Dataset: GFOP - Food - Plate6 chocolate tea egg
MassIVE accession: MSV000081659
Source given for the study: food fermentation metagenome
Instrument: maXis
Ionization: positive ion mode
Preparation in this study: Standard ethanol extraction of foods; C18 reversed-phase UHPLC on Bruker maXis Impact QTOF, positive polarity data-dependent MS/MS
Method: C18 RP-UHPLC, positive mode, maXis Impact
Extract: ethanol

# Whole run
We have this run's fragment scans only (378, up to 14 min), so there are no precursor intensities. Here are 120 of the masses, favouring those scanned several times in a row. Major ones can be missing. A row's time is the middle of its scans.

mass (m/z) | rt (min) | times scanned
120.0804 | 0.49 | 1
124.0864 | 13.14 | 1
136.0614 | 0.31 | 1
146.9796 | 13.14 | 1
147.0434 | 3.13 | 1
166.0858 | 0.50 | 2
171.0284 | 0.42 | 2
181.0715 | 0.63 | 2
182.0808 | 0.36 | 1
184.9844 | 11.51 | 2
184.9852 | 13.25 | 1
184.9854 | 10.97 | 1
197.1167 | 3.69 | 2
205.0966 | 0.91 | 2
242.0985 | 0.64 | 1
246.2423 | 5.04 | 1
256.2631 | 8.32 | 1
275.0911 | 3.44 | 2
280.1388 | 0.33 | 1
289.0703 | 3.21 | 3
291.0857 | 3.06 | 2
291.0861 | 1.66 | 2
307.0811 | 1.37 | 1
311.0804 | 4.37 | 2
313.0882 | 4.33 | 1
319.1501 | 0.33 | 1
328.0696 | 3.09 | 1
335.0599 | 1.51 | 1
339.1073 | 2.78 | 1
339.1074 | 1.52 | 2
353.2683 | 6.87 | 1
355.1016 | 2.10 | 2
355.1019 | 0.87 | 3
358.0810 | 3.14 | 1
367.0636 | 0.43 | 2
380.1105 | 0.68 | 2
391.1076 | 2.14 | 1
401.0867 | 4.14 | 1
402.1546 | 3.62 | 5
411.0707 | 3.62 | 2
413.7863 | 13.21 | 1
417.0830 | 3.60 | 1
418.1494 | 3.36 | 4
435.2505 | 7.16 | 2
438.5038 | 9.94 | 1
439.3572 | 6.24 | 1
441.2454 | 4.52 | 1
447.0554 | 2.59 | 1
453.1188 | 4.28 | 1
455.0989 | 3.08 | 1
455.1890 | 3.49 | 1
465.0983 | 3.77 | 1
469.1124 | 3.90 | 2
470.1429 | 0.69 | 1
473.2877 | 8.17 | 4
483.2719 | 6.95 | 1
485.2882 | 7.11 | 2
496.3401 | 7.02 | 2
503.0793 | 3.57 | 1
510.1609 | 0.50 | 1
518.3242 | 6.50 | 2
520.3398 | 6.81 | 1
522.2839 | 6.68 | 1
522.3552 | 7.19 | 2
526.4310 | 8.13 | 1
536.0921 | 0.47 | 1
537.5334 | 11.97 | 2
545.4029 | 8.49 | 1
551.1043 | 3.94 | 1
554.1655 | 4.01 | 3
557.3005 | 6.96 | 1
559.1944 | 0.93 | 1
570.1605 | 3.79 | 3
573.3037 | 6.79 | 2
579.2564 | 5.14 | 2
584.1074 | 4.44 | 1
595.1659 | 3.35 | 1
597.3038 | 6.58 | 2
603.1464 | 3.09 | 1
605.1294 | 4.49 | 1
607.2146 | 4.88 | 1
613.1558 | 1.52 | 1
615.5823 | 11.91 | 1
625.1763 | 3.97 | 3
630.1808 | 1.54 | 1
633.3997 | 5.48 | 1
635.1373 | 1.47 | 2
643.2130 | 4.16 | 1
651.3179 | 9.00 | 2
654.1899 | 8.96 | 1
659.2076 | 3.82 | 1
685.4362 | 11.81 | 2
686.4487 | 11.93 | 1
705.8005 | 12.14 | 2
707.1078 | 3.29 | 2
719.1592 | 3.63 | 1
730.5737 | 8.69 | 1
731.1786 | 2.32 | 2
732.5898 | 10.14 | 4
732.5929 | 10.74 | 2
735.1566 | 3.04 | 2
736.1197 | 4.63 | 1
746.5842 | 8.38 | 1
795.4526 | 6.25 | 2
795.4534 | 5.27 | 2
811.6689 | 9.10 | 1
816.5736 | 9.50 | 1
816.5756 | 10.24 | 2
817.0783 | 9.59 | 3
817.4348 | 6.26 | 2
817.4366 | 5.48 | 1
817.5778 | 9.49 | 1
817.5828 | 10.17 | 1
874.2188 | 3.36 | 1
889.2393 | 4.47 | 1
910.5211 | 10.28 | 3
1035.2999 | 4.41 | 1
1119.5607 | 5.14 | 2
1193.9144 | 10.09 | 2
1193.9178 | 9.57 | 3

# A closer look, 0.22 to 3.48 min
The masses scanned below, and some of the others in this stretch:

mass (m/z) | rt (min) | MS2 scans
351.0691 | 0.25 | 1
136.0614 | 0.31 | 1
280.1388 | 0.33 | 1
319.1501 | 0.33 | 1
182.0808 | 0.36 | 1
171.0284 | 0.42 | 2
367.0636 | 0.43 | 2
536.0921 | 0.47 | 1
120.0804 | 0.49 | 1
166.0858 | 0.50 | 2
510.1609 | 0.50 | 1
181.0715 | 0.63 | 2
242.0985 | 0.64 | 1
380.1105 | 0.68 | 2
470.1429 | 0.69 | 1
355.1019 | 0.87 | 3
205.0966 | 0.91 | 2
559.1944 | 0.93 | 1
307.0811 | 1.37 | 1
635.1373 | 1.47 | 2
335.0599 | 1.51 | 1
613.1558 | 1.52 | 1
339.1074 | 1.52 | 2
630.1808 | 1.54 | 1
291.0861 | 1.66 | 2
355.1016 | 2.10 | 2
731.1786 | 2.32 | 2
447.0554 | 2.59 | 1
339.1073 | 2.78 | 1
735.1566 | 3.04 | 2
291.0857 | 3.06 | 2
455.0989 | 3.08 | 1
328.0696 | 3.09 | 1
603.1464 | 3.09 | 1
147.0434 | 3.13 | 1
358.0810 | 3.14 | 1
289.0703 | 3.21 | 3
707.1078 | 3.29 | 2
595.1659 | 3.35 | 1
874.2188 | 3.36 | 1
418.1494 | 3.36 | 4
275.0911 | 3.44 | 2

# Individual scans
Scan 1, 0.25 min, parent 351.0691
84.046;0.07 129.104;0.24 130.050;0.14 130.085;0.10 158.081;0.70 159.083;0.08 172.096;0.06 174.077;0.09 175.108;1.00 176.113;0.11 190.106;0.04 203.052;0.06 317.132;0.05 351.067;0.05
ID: Low-mass fragments fit 158.081 C7H12NO3+, 130.050 C5H8NO3+. No formula scored well. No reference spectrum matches.

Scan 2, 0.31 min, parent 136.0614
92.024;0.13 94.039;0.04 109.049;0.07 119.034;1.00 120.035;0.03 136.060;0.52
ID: Ion formula C5H6N5+; adduct and structure open.
Annotated peaks: 92.024 = C4H2N3+ (CH4N2 lost); 94.039 = C4H4N3+ (CH2N2 lost); 119.034 = C5H3N4+ (NH3 lost); 136.060 = precursor

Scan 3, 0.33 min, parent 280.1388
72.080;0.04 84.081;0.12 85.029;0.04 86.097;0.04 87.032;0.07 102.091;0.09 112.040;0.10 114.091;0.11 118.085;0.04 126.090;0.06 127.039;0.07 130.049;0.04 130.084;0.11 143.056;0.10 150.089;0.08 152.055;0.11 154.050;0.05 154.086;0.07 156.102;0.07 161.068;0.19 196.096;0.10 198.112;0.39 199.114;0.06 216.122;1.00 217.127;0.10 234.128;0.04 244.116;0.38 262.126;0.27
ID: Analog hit: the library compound | CC(C)(C)C(N)C(=O)OCC(=O)C(O)C(O)C(O)CO | [M+H]+ | delta -14.0157 | -CH2. So [M+H]+ of C11H21NO7. The scaffold is a hypothesis.
Annotated peaks: 72.080 = C4H10N+; 84.081 = C5H10N+ (C6H12O7 lost); 85.029 = C4H5O2+ (C7H17NO5 lost); 86.097 = C5H12N+ (C6H10O7 lost); 102.091 = C5H12NO+ (C6H10O6 lost); 114.091 = C6H12NO+ (C5H10O6 lost); 118.085 = C5H12NO2+ (C6H10O5 lost); 154.086 = C8H12NO2+; 196.096 = C10H14NO3+; 198.112 = C10H16NO3+; 216.122 = C10H18NO4+ (CH2O2 + H2O lost); 244.116 = C11H18NO5+ (2 H2O lost); 262.126 = C11H20NO6+ (H2O lost)

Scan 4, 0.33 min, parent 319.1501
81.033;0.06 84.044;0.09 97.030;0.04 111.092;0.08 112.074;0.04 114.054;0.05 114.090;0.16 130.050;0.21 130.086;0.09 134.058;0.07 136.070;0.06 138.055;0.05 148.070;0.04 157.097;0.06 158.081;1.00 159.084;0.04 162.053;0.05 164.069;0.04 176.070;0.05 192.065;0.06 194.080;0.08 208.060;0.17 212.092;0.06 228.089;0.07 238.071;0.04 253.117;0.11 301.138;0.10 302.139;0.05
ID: Tentative composition C13H23N2O7+.
Annotated peaks: 81.033 = C5H5O+; 84.044 = C4H6NO+; 111.092 = C6H11N2+; 114.054 = C5H8NO2+; 130.050 = C5H8NO3+ (C8H15NO4 lost); 130.086 = C6H12NO2+ (C7H11NO5 lost); 158.081 = C7H12NO3+ (C6H11NO4 lost); 164.069 = C9H10NO2+; 176.070 = C10H10NO2+; 192.065 = C10H10NO3+; 194.080 = C10H12NO3+; 208.060 = C10H10NO4+; 253.117 = C12H17N2O4+; 301.138 = C13H21N2O6+ (H2O lost)

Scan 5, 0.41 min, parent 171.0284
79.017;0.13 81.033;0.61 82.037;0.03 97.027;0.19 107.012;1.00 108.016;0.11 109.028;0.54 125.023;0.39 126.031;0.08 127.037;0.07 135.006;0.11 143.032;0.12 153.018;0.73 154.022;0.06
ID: C7H6O5, [M+H]+: Gallic acid or an isomer (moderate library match). O=C(O)c1cc(O)c(O)c(O)c1.
Annotated peaks: 81.033 = C5H5O+ (C2H2O4 lost); 97.027 = C5H5O2+ (C2H2O3 lost); 109.028 = C6H5O2+ (CH2O3 lost); 125.023 = C6H5O3+ (CH2O2 lost); 153.018 = C7H5O4+ (H2O lost)

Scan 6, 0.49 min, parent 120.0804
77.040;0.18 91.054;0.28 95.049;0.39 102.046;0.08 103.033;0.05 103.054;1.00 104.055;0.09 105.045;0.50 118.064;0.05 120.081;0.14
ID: Ion formula C8H10N+; adduct and structure open. Possibly formed in the source.
Annotated peaks: 91.054 = C7H7+ (CH3N lost); 103.054 = C8H7+ (NH3 lost); 120.081 = precursor

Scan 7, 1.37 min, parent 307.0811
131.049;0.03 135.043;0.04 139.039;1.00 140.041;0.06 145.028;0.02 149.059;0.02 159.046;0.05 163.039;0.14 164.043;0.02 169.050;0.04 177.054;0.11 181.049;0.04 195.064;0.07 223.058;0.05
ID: [M+H]+ of Epigallocatechin (C15H14O7); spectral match. C1(O)Cc2c(O)cc(O)cc2OC1c1cc(O)c(O)c(O)c1.
Annotated peaks: 135.043 = C8H7O2+ (C7H8O5 lost); 139.039 = C7H7O3+ (C8H8O4 lost); 149.059 = C9H9O2+ (C6H6O5 lost); 163.039 = C9H7O3+ (C6H8O4 lost); 177.054 = C10H9O3+ (C5H6O4 lost); 181.049 = C9H9O4+ from *C1Oc2cc(O)cc(O)c2CC1O; 195.064 = C10H11O4+ (C5H4O3 lost); 223.058 = C11H11O5+ (C4H4O2 lost)

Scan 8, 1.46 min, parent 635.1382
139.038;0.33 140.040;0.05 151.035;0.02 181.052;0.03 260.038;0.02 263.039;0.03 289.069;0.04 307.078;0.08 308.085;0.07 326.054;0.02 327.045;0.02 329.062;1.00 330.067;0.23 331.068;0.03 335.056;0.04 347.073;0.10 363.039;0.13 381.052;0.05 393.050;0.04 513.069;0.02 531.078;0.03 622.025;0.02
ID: Ion formula C30H28NaO14+; adduct and structure open.
Annotated peaks: 139.038 = C7H7O3+; 307.078 = C13H16NaO7+

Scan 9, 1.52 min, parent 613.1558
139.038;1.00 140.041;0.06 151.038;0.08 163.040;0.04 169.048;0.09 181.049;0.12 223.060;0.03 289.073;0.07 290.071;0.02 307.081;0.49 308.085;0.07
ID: Ion formula C30H29O14+; adduct and structure open. Class: Flavonoids.
Annotated peaks: 139.038 = C7H7O3+; 151.038 = C8H7O3+; 169.048 = C8H9O4+; 181.049 = C9H9O4+; 307.081 = C15H15O7+

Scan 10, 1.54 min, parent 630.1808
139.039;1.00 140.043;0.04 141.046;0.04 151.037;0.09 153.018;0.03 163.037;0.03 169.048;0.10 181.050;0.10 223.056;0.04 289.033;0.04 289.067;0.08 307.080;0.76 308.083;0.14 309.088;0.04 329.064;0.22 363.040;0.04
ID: Ion formula C30H32NO14+; adduct and structure open.
Annotated peaks: 139.039 = C7H7O3+; 151.037 = C8H7O3+; 169.048 = C8H9O4+; 181.050 = C9H9O4+; 307.080 = C15H15O7+; 329.064 = C17H13O7+

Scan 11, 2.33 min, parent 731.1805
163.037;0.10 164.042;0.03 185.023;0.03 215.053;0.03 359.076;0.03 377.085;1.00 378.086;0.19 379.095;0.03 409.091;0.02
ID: Ion formula C32H36NaO18+; adduct and structure open.
Annotated peaks: 163.037 = C7H8NaO3+

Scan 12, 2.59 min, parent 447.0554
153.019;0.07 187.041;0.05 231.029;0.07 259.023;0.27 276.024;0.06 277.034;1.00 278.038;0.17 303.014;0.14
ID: Ion formula C20H15O12+; adduct and structure open. Class: Tannins.
Annotated peaks: 231.029 = C12H7O5+; 259.023 = C13H7O6+ (C7H8O6 lost); 277.034 = C13H9O7+ (C7H6O5 lost)

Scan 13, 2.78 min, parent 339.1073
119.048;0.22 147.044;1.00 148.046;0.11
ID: Tentatively 4-P-Coumaroylquinic acid, O=C(C=Cc1ccc(O)cc1)OC1C(O)CC(O)(C(=O)O)CC1O or a related isomer (C16H18O8, [M+H]+).
Annotated peaks: 119.048 = C8H7O+; 147.044 = C9H7O2+ (C7H12O6 lost)

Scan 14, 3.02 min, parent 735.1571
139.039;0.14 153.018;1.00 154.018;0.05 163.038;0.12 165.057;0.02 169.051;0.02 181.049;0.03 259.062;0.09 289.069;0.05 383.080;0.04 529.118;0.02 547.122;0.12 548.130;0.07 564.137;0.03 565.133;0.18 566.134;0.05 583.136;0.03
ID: Tentative composition C36H31O17+.
Annotated peaks: 139.039 = C7H7O3+; 153.018 = C7H5O4+; 163.038 = C9H7O3+; 289.069 = C15H13O6+; 383.080 = C13H19O13+; 547.122 = C29H23O11+ (C7H8O6 lost); 565.133 = C29H25O12+ (C7H6O5 lost)

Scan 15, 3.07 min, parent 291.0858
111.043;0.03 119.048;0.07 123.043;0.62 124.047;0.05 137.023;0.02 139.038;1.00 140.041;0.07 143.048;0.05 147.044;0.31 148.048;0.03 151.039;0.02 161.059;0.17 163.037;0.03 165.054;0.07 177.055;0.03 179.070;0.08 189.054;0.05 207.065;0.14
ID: [M+H]+ of epicatechin (C15H14O6); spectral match. Oc1cc(O)c2c(c1)OC(c1ccc(O)c(O)c1)C(O)C2 The isomer 3`,4,4`,5,7-Pentahydroxyflavan (Oc1cc(O)c2c(c1)OC(c1ccc(O)c(O)c1)CC2O) fits about as well.
Annotated peaks: 111.043 = C6H7O2+ (C9H8O4 lost); 119.048 = C8H7O+ (C7H8O5 lost); 123.043 = C7H7O2+ (C8H8O4 lost); 137.023 = C7H5O3+ (C8H10O3 lost); 139.038 = C7H7O3+ (C8H8O3 lost); 143.048 = C10H7O+ (C5H8O5 lost); 147.044 = C9H7O2+ (C6H8O4 lost); 151.039 = C8H7O3+ (C7H8O3 lost); 161.059 = C10H9O2+ (C5H6O4 lost); 163.037 = C9H7O3+ (C6H8O3 lost); 165.054 = C9H9O3+ (C6H6O3 lost); 177.055 = C10H9O3+ (C5H6O3 lost); 179.070 = C10H11O3+ (C5H4O3 lost); 189.054 = C11H9O3+ (C4H6O3 lost); 207.065 = C11H11O4+ (C4H4O2 lost)

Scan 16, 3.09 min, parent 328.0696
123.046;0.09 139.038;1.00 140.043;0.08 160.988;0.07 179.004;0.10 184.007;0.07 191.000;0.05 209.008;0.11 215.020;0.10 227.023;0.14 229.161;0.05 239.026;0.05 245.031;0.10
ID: Formula candidates: C12H15N3O6P+ 0.48. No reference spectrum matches.

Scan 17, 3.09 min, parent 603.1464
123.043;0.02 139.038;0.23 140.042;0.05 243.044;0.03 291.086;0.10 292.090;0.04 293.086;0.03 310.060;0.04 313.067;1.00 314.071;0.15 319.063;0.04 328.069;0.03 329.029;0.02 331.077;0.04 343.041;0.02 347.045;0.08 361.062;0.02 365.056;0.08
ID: Comes out with scan 15, and together they fit one molecule, C15H14O6, as [M+H]+ there and [2M+Na]+ here. So this ion is probably C30H28NaO12+.
Annotated peaks: 139.038 = C7H7O3+; 291.086 = C15H15O6+; 319.063 = C10H16NaO10+

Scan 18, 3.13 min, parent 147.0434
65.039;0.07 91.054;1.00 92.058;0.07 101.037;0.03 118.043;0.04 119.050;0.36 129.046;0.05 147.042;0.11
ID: Ion formula C9H7O2+; adduct and structure open.
Annotated peaks: 65.039 = C5H5+ (C4H2O2 lost); 91.054 = C7H7+ (C2O2 lost); 119.050 = C8H7O+ (CO lost)

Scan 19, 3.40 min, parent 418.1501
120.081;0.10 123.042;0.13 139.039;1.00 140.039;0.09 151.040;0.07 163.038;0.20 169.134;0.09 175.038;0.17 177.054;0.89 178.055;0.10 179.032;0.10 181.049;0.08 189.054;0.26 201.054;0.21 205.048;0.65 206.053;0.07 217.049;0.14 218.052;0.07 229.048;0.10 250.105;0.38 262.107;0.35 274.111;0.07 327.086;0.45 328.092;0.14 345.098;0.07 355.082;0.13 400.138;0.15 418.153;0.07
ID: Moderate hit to N-ethyl-2-pyrrolidinone substituted flavan-3-ols (three hydroxy groups on B-ring), CCN1C(=O)CCC1c1c(O)cc(O)c2c1OC(c1cc(O)c(O)c(O)c1)C(O)C2; C21H23NO8 as [M+H]+. The formula is firmer than the structure.
Annotated peaks: 139.039 = C7H7O3+; 163.038 = C9H7O3+; 175.038 = C10H7O3+; 177.054 = C10H9O3+; 189.054 = C11H9O3+; 201.054 = C12H9O3+; 205.048 = C11H9O4+; 217.049 = C12H9O4+; 250.105 = C13H16NO4+ (C8H8O4 lost); 418.153 = precursor

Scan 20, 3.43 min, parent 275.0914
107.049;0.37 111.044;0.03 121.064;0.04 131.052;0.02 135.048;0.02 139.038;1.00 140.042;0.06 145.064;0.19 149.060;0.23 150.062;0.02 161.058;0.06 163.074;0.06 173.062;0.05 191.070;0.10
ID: C15H14O5, seen as [M+H]+. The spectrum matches Afzelechin, Oc1ccc(C2Oc3cc(O)cc(O)c3CC2O)cc1 (MSI level 2). Stereochemistry is not determined.
Annotated peaks: 107.049 = C7H7O+ hydroxybenzyl; 111.044 = C6H7O2+ (C9H8O3 lost); 121.064 = C8H9O+ (C7H6O4 lost); 139.038 = C7H7O3+ (C8H8O2 lost); 145.064 = C10H9O+ (C5H6O4 lost); 191.070 = C11H11O3+ (C4H4O2 lost)

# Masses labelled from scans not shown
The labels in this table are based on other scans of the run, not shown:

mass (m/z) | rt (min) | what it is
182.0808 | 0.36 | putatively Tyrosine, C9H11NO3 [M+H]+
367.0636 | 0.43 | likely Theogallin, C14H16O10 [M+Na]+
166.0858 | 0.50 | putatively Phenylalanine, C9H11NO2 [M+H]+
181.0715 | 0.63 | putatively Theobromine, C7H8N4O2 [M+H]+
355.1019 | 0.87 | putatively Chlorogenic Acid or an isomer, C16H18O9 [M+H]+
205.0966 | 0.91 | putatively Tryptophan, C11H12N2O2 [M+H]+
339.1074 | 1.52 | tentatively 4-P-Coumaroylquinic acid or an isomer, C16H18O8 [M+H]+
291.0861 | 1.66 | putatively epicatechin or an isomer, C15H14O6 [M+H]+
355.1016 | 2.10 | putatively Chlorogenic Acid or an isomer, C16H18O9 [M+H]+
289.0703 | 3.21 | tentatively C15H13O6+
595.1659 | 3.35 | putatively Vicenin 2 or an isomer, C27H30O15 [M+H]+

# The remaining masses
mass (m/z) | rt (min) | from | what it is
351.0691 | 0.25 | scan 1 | no label
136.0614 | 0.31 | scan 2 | C5H6N5+
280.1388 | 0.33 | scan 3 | probably C11H21NO7 [M+H]+
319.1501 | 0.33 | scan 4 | tentatively C13H23N2O7+
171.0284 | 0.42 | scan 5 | tentatively Gallic acid or an isomer, C7H6O5 [M+H]+
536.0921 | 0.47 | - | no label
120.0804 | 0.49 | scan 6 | C8H10N+
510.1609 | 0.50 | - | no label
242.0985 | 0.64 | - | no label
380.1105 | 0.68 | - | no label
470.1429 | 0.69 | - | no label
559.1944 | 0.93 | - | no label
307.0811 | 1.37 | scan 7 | putatively Epigallocatechin, C15H14O7 [M+H]+
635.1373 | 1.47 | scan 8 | C30H28NaO14+
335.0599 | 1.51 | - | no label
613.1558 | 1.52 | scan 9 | C30H29O14+
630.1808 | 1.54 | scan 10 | C30H32NO14+
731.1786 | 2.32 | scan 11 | C32H36NaO18+
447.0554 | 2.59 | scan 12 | C20H15O12+
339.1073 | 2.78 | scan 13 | tentatively 4-P-Coumaroylquinic acid or an isomer, C16H18O8 [M+H]+
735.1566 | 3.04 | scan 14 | tentatively C36H31O17+
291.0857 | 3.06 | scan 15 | putatively epicatechin or an isomer, C15H14O6 [M+H]+
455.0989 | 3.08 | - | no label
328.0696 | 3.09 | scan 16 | no label
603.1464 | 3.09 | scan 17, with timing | probably [2M+Na]+ of the molecule that gives 291.0857 (putatively epicatechin or an isomer)
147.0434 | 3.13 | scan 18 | C9H7O2+
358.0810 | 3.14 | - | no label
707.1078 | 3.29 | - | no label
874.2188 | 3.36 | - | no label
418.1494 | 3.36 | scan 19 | tentatively N-ethyl-2-pyrrolidinone substituted flavan-3-ols (three hydroxy groups on B-ring) or an isomer, C21H23NO8 [M+H]+
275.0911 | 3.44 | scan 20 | putatively Afzelechin, C15H14O5 [M+H]+

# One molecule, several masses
- At 3.06 min, 2 masses probably come from one molecule, putatively epicatechin or an isomer (C15H14O6): 291.0857 [M+H]+ and 603.1464 [2M+Na]+.